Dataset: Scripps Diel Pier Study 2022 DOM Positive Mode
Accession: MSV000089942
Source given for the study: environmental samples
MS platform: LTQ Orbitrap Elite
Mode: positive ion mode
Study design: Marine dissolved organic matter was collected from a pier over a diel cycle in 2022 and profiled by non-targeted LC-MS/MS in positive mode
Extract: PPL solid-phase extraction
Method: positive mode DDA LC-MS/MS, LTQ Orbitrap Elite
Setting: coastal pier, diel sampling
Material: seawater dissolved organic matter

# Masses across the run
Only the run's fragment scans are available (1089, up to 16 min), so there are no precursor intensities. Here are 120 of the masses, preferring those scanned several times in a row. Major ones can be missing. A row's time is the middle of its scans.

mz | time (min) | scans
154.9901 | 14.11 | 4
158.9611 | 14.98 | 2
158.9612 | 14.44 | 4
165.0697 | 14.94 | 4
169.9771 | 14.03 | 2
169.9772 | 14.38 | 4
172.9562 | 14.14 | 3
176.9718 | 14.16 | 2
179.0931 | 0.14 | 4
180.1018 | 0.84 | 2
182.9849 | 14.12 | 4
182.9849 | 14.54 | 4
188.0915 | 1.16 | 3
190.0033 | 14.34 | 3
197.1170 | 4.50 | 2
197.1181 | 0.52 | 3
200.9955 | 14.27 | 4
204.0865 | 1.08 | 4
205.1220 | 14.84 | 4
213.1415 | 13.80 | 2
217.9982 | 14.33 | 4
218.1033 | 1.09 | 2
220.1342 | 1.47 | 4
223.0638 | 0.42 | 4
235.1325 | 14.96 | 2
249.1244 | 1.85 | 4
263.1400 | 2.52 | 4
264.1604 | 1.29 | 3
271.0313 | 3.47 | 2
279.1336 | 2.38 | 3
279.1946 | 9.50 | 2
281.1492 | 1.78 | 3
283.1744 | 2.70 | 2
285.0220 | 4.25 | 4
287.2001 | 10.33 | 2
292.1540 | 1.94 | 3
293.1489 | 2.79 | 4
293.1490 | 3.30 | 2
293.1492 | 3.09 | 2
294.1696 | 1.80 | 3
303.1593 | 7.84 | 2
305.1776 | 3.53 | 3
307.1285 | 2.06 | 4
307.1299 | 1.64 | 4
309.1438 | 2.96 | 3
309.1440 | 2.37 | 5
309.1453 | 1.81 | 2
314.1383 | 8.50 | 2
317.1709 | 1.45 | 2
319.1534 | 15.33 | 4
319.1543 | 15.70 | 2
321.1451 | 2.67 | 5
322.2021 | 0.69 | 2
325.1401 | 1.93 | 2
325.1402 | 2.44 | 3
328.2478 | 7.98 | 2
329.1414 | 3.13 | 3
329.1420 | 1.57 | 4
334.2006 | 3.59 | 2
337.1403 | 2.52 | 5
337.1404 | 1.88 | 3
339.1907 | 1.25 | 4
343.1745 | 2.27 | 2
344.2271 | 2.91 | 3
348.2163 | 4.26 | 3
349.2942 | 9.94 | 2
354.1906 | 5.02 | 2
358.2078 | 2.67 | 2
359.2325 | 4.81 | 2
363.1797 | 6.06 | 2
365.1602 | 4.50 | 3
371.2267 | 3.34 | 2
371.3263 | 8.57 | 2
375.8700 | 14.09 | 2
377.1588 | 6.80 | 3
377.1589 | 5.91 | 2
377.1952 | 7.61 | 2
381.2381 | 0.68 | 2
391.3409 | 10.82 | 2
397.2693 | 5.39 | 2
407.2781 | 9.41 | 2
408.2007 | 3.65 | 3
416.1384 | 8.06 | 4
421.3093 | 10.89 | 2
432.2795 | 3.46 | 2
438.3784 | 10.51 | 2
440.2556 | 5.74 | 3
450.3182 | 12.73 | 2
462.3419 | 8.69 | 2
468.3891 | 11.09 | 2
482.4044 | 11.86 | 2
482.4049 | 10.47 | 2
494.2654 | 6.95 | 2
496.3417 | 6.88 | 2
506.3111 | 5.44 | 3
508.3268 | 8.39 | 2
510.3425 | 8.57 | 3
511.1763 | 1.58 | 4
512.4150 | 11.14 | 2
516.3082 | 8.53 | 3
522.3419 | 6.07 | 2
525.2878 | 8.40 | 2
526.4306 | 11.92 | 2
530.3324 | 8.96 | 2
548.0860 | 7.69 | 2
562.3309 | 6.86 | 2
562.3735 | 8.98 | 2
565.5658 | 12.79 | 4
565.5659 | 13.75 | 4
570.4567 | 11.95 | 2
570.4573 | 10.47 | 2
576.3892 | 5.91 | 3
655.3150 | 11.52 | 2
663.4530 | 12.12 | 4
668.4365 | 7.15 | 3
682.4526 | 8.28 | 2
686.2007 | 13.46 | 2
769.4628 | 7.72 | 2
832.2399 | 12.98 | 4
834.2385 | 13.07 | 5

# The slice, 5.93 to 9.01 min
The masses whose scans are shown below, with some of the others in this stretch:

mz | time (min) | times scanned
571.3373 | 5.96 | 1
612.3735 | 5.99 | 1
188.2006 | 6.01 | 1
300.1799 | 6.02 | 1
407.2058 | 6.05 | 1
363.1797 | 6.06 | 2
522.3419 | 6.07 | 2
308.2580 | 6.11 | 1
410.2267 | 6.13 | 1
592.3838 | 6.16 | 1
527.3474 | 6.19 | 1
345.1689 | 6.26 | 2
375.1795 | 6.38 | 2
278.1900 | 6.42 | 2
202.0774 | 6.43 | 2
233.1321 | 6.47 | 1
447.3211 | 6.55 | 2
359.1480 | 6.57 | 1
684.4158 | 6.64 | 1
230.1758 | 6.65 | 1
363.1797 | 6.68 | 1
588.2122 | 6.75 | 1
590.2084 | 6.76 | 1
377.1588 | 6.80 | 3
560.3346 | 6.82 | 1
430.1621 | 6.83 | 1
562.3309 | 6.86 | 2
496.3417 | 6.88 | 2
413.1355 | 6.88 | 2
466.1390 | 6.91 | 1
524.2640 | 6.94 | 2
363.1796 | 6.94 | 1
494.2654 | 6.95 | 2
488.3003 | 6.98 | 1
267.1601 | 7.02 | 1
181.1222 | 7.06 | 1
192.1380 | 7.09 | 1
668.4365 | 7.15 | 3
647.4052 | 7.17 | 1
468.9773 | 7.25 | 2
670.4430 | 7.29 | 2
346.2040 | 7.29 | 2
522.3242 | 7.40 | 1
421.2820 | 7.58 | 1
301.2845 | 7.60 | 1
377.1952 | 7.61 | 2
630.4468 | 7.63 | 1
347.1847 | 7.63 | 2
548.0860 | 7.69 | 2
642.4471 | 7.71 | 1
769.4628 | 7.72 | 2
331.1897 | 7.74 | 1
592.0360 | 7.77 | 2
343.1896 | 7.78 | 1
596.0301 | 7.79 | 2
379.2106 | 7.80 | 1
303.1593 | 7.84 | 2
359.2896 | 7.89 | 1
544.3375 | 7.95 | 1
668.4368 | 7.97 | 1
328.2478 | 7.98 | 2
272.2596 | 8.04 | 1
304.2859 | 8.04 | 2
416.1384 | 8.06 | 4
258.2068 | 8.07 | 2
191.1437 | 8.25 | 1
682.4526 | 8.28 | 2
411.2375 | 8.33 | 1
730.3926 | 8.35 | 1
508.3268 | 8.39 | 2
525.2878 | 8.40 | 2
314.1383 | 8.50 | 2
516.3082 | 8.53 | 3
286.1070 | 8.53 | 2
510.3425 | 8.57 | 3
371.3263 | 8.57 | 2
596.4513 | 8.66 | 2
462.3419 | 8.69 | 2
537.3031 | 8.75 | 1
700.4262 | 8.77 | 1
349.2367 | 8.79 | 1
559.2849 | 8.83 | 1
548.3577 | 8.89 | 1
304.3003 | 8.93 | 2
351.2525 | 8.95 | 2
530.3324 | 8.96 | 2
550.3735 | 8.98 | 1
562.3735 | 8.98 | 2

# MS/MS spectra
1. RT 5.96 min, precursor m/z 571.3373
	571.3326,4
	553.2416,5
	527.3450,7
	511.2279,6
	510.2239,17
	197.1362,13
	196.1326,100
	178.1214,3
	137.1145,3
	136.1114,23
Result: Low-mass fragments fit 136.1114 C9H14N+. Ranked ion formulas (unconfirmed): C32H47N2O7+ 0.28.

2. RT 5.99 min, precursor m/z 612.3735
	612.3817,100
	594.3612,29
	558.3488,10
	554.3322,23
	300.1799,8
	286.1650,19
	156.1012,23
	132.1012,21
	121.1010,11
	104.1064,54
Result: Neutral losses: H2O to 594.3612. Low-mass fragments fit 156.1012 C8H14NO2+, 132.1012 C6H14NO2+, 121.1010 C9H13+, 104.1064 C5H14NO+.

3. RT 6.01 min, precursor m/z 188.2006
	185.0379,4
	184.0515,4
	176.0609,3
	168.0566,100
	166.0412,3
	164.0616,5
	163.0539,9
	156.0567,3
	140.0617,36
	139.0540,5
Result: The ion is C11H26NO+. This scan alone may not settle the call.

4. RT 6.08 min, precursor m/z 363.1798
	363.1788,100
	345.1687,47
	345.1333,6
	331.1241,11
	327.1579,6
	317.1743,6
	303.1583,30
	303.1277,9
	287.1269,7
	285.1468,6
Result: Likely formula C20H26O6 ([M+H]+, ion C20H27O6+). Confidence 0.93.
Fragment ions:
285.1468 C18H21O3+ (loss of C2H6O3)
287.1269 C17H19O4+ (loss of C3H8O2)
303.1583 C18H23O4+ (loss of C2H4O2)
327.1579 C20H23O4+ (loss of 2 H2O)
345.1687 C20H25O5+ (loss of H2O)
363.1788 precursor

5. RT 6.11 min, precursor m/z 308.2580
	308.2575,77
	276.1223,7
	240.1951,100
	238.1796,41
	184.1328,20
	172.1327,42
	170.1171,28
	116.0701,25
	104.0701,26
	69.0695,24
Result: The ion is C19H34NO2+. Confidence 1.00.
Fragment ions:
69.0695 C5H9+
104.0701 C4H10NO2+
116.0701 C5H10NO2+
170.1171 C9H16NO2+
172.1327 C9H18NO2+
184.1328 C10H18NO2+
238.1796 C14H24NO2+ (loss of C5H10)
240.1951 C14H26NO2+ (loss of C5H8)
308.2575 precursor

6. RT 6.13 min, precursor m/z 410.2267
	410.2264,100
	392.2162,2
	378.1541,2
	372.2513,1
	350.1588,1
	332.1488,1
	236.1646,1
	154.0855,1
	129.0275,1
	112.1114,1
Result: Neutral losses: H2O to 392.2162. Low-mass fragments fit 154.0855 C8H12NO2+, 112.1114 C7H14N+.

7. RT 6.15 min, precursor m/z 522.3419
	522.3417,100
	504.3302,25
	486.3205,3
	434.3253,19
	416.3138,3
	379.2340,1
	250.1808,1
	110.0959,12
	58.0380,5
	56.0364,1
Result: Ion formula probably C29H48NO7+. Confidence 0.70.
Fragment ions:
110.0959 C7H12N+
416.3138 C26H42NO3+
434.3253 C26H44NO4+ (loss of C3H4O3)
486.3205 C29H44NO5+ (loss of 2 H2O)
504.3302 C29H46NO6+ (loss of H2O)
522.3417 precursor

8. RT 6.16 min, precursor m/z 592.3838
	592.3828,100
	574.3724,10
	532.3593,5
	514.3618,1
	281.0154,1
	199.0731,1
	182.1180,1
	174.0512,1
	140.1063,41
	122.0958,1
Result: The ion is C33H54NO8+. Confidence 0.91.
Fragment ions:
140.1063 C8H14NO+
532.3593 C31H50NO6+ (loss of C2H4O2)
574.3724 C33H52NO7+ (loss of H2O)
592.3828 precursor

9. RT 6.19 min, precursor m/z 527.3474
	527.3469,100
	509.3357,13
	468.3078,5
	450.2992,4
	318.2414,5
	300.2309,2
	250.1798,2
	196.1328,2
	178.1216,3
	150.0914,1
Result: The ion is C31H47N2O5+. Confidence 0.99.
Fragment ions:
150.0914 C9H12NO+
178.1216 C11H16NO+
196.1328 C11H18NO2+
250.1798 C15H24NO2+
300.2309 C20H30NO+
318.2414 C20H32NO2+
450.2992 C29H40NO3+ (loss of C2H7NO2)
468.3078 C29H42NO4+ (loss of C2H5NO)
509.3357 C31H45N2O4+ (loss of H2O)
527.3469 precursor

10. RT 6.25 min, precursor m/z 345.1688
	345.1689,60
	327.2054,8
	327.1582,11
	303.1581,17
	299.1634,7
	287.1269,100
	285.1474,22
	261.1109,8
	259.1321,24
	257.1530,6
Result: The ion is C20H25O5+. Confidence 1.00.
Fragment ions:
257.1530 C17H21O2+ (loss of C3H4O3)
259.1321 C16H19O3+ (loss of C4H6O2)
261.1109 C15H17O4+ (loss of C5H8O)
285.1474 C18H21O3+ (loss of C2H4O2)
287.1269 C17H19O4+ (loss of C3H6O)
299.1634 C19H23O3+ (loss of CH2O2)
303.1581 C18H23O4+ (loss of C2H2O)
327.1582 C20H23O4+ (loss of H2O)
345.1689 precursor

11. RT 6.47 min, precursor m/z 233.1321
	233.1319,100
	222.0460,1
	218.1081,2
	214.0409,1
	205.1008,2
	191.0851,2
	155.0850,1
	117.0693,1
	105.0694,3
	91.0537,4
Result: The ion is C18H17+. Confidence 1.00.
Fragment ions:
91.0537 C7H7+
105.0694 C8H9+
117.0693 C9H9+
155.0850 C12H11+ (loss of C6H6)
191.0851 C15H11+ (loss of C3H6)
205.1008 C16H13+ (loss of C2H4)
218.1081 C17H14+•
233.1319 precursor

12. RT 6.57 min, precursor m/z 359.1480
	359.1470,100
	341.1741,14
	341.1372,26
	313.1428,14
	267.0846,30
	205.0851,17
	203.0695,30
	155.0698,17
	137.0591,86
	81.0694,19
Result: The ion is C20H23O6+. Confidence 1.00.
Fragment ions:
81.0694 C6H9+
137.0591 C8H9O2+
155.0698 C8H11O3+
203.0695 C12H11O3+
205.0851 C12H13O3+
267.0846 C13H15O6+ (loss of C7H8)
313.1428 C19H21O4+ (loss of CH2O2)
341.1372 C20H21O5+ (loss of H2O)
359.1470 precursor

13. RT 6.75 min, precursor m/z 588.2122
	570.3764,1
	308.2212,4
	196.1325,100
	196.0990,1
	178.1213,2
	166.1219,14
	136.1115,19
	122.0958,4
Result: Level 4: C22H38NO17+.
Fragment ions:
122.0958 C8H12N+
136.1115 C9H14N+
166.1219 C10H16NO+
196.1325 C11H18NO2+
308.2212 C18H30NO3+

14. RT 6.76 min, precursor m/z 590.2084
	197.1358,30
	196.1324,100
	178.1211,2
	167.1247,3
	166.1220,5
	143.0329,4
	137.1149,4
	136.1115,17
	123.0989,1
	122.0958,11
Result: Low-mass fragments fit 136.1115 C9H14N+, 122.0958 C8H12N+.

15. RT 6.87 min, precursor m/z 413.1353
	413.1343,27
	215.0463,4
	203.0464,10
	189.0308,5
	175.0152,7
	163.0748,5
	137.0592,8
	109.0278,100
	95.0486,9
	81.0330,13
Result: Best formula C19H25O8P as [M+H]+; not identified further.
Fragment ions:
81.0330 C5H5O+
95.0486 C6H7O+
109.0278 C6H5O2+
137.0592 C8H9O2+
163.0748 C10H11O2+
175.0152 C6H8O4P+
189.0308 C7H10O4P+
203.0464 C8H12O4P+
215.0463 C9H12O4P+
413.1343 precursor

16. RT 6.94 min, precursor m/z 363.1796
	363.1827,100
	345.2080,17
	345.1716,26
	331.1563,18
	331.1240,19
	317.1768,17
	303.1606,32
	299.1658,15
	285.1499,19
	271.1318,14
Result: Unassigned.

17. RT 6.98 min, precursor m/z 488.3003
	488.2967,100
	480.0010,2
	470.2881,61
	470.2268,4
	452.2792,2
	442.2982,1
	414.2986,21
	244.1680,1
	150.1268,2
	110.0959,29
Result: The ion is C28H42NO6+. Confidence 0.98.
Fragment ions:
110.0959 C7H12N+
414.2986 C26H40NO3+ (loss of C2H2O3)
470.2881 C28H40NO5+ (loss of H2O)
488.2967 precursor

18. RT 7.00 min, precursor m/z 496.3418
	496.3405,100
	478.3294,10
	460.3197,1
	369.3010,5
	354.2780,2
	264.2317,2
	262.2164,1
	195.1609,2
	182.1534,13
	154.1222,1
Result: The ion is C31H46NO4+. Confidence 0.94.
Fragment ions:
154.1222 C9H16NO+
182.1534 C11H20NO+
262.2164 C17H28NO+
264.2317 C17H30NO+
354.2780 C24H36NO+
369.3010 C25H39NO+•
460.3197 C31H42NO2+ (loss of 2 H2O)
478.3294 C31H44NO3+ (loss of H2O)
496.3405 precursor

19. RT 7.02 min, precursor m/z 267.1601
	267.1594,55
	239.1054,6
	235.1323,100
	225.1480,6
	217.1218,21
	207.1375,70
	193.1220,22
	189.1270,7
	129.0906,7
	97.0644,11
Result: Neutral losses: CH4O to 235.1323, C2H4O2 to 207.1375. Low-mass fragments fit 129.0906 C7H13O2+, 97.0644 C6H9O+.

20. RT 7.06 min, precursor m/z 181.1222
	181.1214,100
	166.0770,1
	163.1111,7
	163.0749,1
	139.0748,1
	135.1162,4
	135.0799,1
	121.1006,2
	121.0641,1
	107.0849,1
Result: Level 3: C11H16O2 | [M+H]+ | Dihydroactinidiolide or isomer | C1=C2C(C)(C)CCCC2(C)OC1=O. Belongs to Benzofurans.
Fragment ions:
107.0849 C8H11+ (loss of C3H6O2)
121.1006 C9H13+ (loss of C2H4O2)
135.1162 C10H15+ (loss of CH2O2)
139.0748 C8H11O2+ (loss of C3H6)
163.1111 C11H15O+ (loss of H2O)
181.1214 precursor

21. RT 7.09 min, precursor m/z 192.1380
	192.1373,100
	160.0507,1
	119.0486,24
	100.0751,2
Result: The ion is C12H18NO+. Confidence 1.00. Likely class: Benzene and substituted derivatives.
Fragment ions:
100.0751 C5H10NO+ (loss of C7H8)
119.0486 C8H7O+ (loss of C4H11N)
192.1373 precursor

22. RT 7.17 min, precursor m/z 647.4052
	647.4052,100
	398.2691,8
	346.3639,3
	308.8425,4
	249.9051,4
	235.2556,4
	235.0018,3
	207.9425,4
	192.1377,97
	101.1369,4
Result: Ranked ion formulas (unconfirmed): C39H55N2O6+ 0.11.

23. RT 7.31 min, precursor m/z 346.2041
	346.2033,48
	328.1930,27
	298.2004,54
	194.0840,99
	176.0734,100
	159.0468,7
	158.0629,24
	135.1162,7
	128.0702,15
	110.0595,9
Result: Ion formula probably C17H32NO4S+. Confidence 0.87.
Fragment ions:
110.0595 C6H8NO+
128.0702 C6H10NO2+
135.1162 C10H15+
158.0629 C7H12NOS+
159.0468 C7H11O2S+
176.0734 C7H14NO2S+
194.0840 C7H16NO3S+
298.2004 C16H28NO4+ (loss of CH4S)
328.1930 C17H30NO3S+ (loss of H2O)
346.2033 precursor

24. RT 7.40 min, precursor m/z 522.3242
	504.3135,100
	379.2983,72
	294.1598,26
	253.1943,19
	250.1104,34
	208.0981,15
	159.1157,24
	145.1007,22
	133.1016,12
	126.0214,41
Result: Likely formula C29H51NO7S ([M+H-2H2O]+, ion C29H48NO5S+). Confidence 0.85. Likely class: Steroids and steroid derivatives.
Possible structures for C29H51NO7S [M+H-2H2O]+ (probability):
CC(CCCC(C)C1CCC2C3C(O)CC4CC(O)CCC4(C)C3CC(O)C12C)C(=O)NCCS(=O)(=O)O 45%
something else 55%
Fragment ions:
126.0214 C2H8NO3S+
145.1007 C11H13+
159.1157 C12H15+
250.1104 C10H20NO4S+
253.1943 C19H25+
379.2983 C27H39O+
504.3135 C29H46NO4S+ (loss of H2O)

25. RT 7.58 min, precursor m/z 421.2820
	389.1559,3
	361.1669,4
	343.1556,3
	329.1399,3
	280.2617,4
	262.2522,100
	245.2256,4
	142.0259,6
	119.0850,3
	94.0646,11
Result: Low-mass fragments fit 94.0646 C6H8N+. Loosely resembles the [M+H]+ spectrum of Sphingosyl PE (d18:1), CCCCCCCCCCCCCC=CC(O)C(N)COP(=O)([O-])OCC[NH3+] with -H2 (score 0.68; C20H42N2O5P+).

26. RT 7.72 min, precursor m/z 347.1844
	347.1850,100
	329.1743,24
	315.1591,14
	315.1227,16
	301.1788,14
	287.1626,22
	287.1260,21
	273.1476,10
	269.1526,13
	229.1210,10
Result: The ion is C20H27O5+. Confidence 0.99.
Fragment ions:
229.1210 C15H17O2+
269.1526 C18H21O2+ (loss of C2H6O3)
273.1476 C17H21O3+ (loss of C3H6O2)
287.1260 C17H19O4+ (loss of C3H8O)
287.1626 C18H23O3+ (loss of C2H4O2)
301.1788 C19H25O3+ (loss of CH2O2)
347.1850 precursor

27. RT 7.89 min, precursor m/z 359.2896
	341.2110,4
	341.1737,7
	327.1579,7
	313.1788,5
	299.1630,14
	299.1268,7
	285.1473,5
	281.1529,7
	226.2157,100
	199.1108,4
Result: Likely formula C19H38N2O4 ([M+H]+, ion C19H39N2O4+). Confidence 0.75.
Possible structures for C19H38N2O4 [M+H]+ (probability):
CCCCCCCCCCCC(=O)NCCN(CCO)CCC(=O)O 15%
CCCCCCCCCCCC(=O)NCCN(CCO)C(C)C(=O)O 3%
something else 82%
Fragment ions:
226.2157 C14H28NO+

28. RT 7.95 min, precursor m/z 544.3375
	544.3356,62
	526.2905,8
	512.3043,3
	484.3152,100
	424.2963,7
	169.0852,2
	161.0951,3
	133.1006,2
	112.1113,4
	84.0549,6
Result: Ion formula probably C30H46N3O6+. Confidence 0.61.
Fragment ions:
84.0549 C3H6N3+
484.3152 C28H42N3O4+ (loss of C2H4O2)
544.3356 precursor

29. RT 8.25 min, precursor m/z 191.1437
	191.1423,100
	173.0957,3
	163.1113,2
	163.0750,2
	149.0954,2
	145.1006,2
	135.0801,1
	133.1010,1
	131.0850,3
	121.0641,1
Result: Neutral losses: C2H4 to 163.1113, C3H6 to 149.0954, C2H6O to 145.1006, C4H8 to 135.0801. Low-mass fragments fit 163.1113 C11H15O+, 149.0954 C10H13O+, 145.1006 C11H13+, 135.0801 C9H11O+, 133.1010 C10H13+, 131.0850 C10H11+, 121.0641 C8H9O+.

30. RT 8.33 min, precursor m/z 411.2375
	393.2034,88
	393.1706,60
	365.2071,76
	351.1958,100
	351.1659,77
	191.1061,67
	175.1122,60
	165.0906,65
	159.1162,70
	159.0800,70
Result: Ion formula probably C22H35O7+.

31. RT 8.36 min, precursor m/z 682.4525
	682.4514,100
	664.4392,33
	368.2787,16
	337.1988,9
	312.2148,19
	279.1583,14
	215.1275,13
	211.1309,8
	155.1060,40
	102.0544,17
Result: Neutral losses: H2O to 664.4392. Low-mass fragments fit 155.1060 C9H15O2+, 102.0544 C4H8NO2+.

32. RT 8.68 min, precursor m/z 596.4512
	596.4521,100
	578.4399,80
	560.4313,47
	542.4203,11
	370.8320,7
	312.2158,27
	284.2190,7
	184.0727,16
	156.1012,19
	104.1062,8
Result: The ion is C34H62NO7+. Confidence 0.91.
Fragment ions:
104.1062 C5H14NO+
156.1012 C8H14NO2+
312.2158 C17H30NO4+
578.4399 C34H60NO6+ (loss of H2O)
596.4521 precursor

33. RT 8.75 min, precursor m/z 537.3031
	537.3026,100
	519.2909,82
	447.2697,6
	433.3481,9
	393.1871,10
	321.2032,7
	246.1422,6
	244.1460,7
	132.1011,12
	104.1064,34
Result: Likely formula C27H46O9 ([M+Na]+, ion C27H46NaO9+). Confidence 0.97. Likely class: Steroids and steroid derivatives.
Fragment ions:
321.2032 C17H30NaO4+
393.1871 C19H30NaO7+
447.2697 C24H40NaO6+ (loss of C3H6O3)
519.2909 C27H44NaO8+ (loss of H2O)
537.3026 precursor

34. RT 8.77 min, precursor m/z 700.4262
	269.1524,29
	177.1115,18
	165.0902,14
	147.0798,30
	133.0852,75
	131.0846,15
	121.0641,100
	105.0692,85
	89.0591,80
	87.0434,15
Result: Likely formula C36H58O12 ([M+NH4]+, ion C36H62NO12+). Confidence 0.94.
Fragment ions:
87.0434 C4H7O2+
89.0591 C4H9O2+
105.0692 C8H9+
121.0641 C8H9O+
131.0846 C10H11+
133.0852 C6H13O3+
147.0798 C10H11O+
165.0902 C10H13O2+
177.1115 C8H17O4+
269.1524 C18H21O2+

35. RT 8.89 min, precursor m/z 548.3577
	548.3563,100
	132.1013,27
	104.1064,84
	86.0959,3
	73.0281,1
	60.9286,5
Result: Ranked ion formulas (unconfirmed): C31H50NO7+ 0.78. Assuming C31H50NO7+: peaks explained: 132.1013 C6H14NO2+, 104.1064 C5H14NO+.

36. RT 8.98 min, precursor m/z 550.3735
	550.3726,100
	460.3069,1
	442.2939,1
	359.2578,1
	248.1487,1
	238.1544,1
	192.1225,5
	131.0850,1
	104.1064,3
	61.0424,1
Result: Ion formula probably C31H52NO7+. Confidence 0.59.
Fragment ions:
104.1064 C5H14NO+
131.0850 C10H11+
192.1225 C8H18NO4+
238.1544 C14H22O3+•
248.1487 C11H22NO5+
550.3726 precursor

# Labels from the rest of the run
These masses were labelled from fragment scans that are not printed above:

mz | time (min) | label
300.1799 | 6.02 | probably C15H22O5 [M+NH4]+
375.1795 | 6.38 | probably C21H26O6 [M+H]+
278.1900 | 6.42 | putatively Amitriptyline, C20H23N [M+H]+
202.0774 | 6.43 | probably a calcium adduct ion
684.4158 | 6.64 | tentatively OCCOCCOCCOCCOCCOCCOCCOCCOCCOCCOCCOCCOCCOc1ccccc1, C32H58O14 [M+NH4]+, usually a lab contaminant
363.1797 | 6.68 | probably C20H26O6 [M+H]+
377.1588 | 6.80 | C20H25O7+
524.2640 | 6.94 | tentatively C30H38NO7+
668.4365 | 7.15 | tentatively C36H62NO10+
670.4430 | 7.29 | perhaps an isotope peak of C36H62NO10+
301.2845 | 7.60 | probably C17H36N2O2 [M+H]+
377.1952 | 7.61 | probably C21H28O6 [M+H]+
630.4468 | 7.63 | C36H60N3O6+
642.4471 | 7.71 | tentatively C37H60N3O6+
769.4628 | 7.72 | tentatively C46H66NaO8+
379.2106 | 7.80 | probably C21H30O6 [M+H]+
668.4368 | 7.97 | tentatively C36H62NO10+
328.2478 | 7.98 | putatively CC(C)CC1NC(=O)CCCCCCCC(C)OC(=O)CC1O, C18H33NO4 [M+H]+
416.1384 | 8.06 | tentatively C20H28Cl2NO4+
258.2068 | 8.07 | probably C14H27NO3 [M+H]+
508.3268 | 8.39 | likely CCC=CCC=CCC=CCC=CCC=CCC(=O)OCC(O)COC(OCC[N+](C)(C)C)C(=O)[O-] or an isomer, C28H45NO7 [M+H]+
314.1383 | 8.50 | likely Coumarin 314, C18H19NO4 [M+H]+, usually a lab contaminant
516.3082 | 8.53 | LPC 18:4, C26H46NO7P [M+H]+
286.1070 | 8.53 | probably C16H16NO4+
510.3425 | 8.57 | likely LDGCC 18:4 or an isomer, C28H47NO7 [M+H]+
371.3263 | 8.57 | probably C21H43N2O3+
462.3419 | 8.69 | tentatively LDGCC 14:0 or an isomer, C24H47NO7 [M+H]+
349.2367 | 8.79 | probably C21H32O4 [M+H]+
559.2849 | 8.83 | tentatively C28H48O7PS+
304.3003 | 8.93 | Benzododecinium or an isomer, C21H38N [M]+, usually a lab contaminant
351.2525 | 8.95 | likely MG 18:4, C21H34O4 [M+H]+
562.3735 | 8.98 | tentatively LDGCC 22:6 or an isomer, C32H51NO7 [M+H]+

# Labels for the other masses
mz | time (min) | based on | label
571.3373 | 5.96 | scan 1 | unknown
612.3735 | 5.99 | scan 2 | unknown
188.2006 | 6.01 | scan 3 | probably C11H26NO+
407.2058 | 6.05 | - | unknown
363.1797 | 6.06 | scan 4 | probably C20H26O6 [M+H]+
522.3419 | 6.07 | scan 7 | tentatively C29H48NO7+
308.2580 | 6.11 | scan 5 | C19H34NO2+
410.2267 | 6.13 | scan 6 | unknown
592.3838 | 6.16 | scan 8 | C33H54NO8+
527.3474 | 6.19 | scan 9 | C31H47N2O5+
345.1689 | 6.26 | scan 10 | C20H25O5+
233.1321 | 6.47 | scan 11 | C18H17+
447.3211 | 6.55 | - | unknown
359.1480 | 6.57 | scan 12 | C20H23O6+
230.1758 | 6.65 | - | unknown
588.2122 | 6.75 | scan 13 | C22H38NO17+
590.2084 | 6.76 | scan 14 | unknown
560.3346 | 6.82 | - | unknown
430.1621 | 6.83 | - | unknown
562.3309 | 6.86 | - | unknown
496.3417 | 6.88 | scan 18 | C31H46NO4+
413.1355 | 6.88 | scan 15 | probably C19H25O8P [M+H]+
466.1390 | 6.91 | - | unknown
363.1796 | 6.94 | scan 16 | unknown
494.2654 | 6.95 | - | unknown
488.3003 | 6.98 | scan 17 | C28H42NO6+
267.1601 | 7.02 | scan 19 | unknown
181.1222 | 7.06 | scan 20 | tentatively Dihydroactinidiolide or an isomer, C11H16O2 [M+H]+
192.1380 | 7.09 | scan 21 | C12H18NO+
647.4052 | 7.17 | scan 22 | unknown
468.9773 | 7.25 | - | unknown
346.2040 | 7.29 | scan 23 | tentatively C17H32NO4S+
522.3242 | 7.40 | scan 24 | probably C29H51NO7S [M+H-2H2O]+
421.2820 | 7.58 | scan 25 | unknown
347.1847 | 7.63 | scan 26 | C20H27O5+
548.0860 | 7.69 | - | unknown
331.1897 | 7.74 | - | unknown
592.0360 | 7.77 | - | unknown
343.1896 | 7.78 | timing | probably [M+H-2H2O]+ of the molecule that gives 379.2106 (C21H30O6)
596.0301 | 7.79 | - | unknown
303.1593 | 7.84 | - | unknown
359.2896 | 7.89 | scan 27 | probably C19H38N2O4 [M+H]+
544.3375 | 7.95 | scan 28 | tentatively C30H46N3O6+
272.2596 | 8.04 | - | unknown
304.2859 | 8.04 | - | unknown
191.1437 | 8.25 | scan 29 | unknown
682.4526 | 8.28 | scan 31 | unknown
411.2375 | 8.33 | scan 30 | tentatively C22H35O7+
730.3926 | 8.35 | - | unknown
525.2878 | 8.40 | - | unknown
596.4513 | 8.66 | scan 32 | C34H62NO7+
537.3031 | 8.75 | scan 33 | probably C27H46O9 [M+Na]+
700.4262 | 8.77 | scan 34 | probably C36H58O12 [M+NH4]+
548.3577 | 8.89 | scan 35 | unknown
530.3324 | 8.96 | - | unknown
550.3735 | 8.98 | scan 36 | tentatively C31H52NO7+

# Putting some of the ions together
- At 7.80 min, 2 masses probably come from one molecule, C21H30O6: 379.2106 [M+H]+ and 343.1896 [M+H-2H2O]+.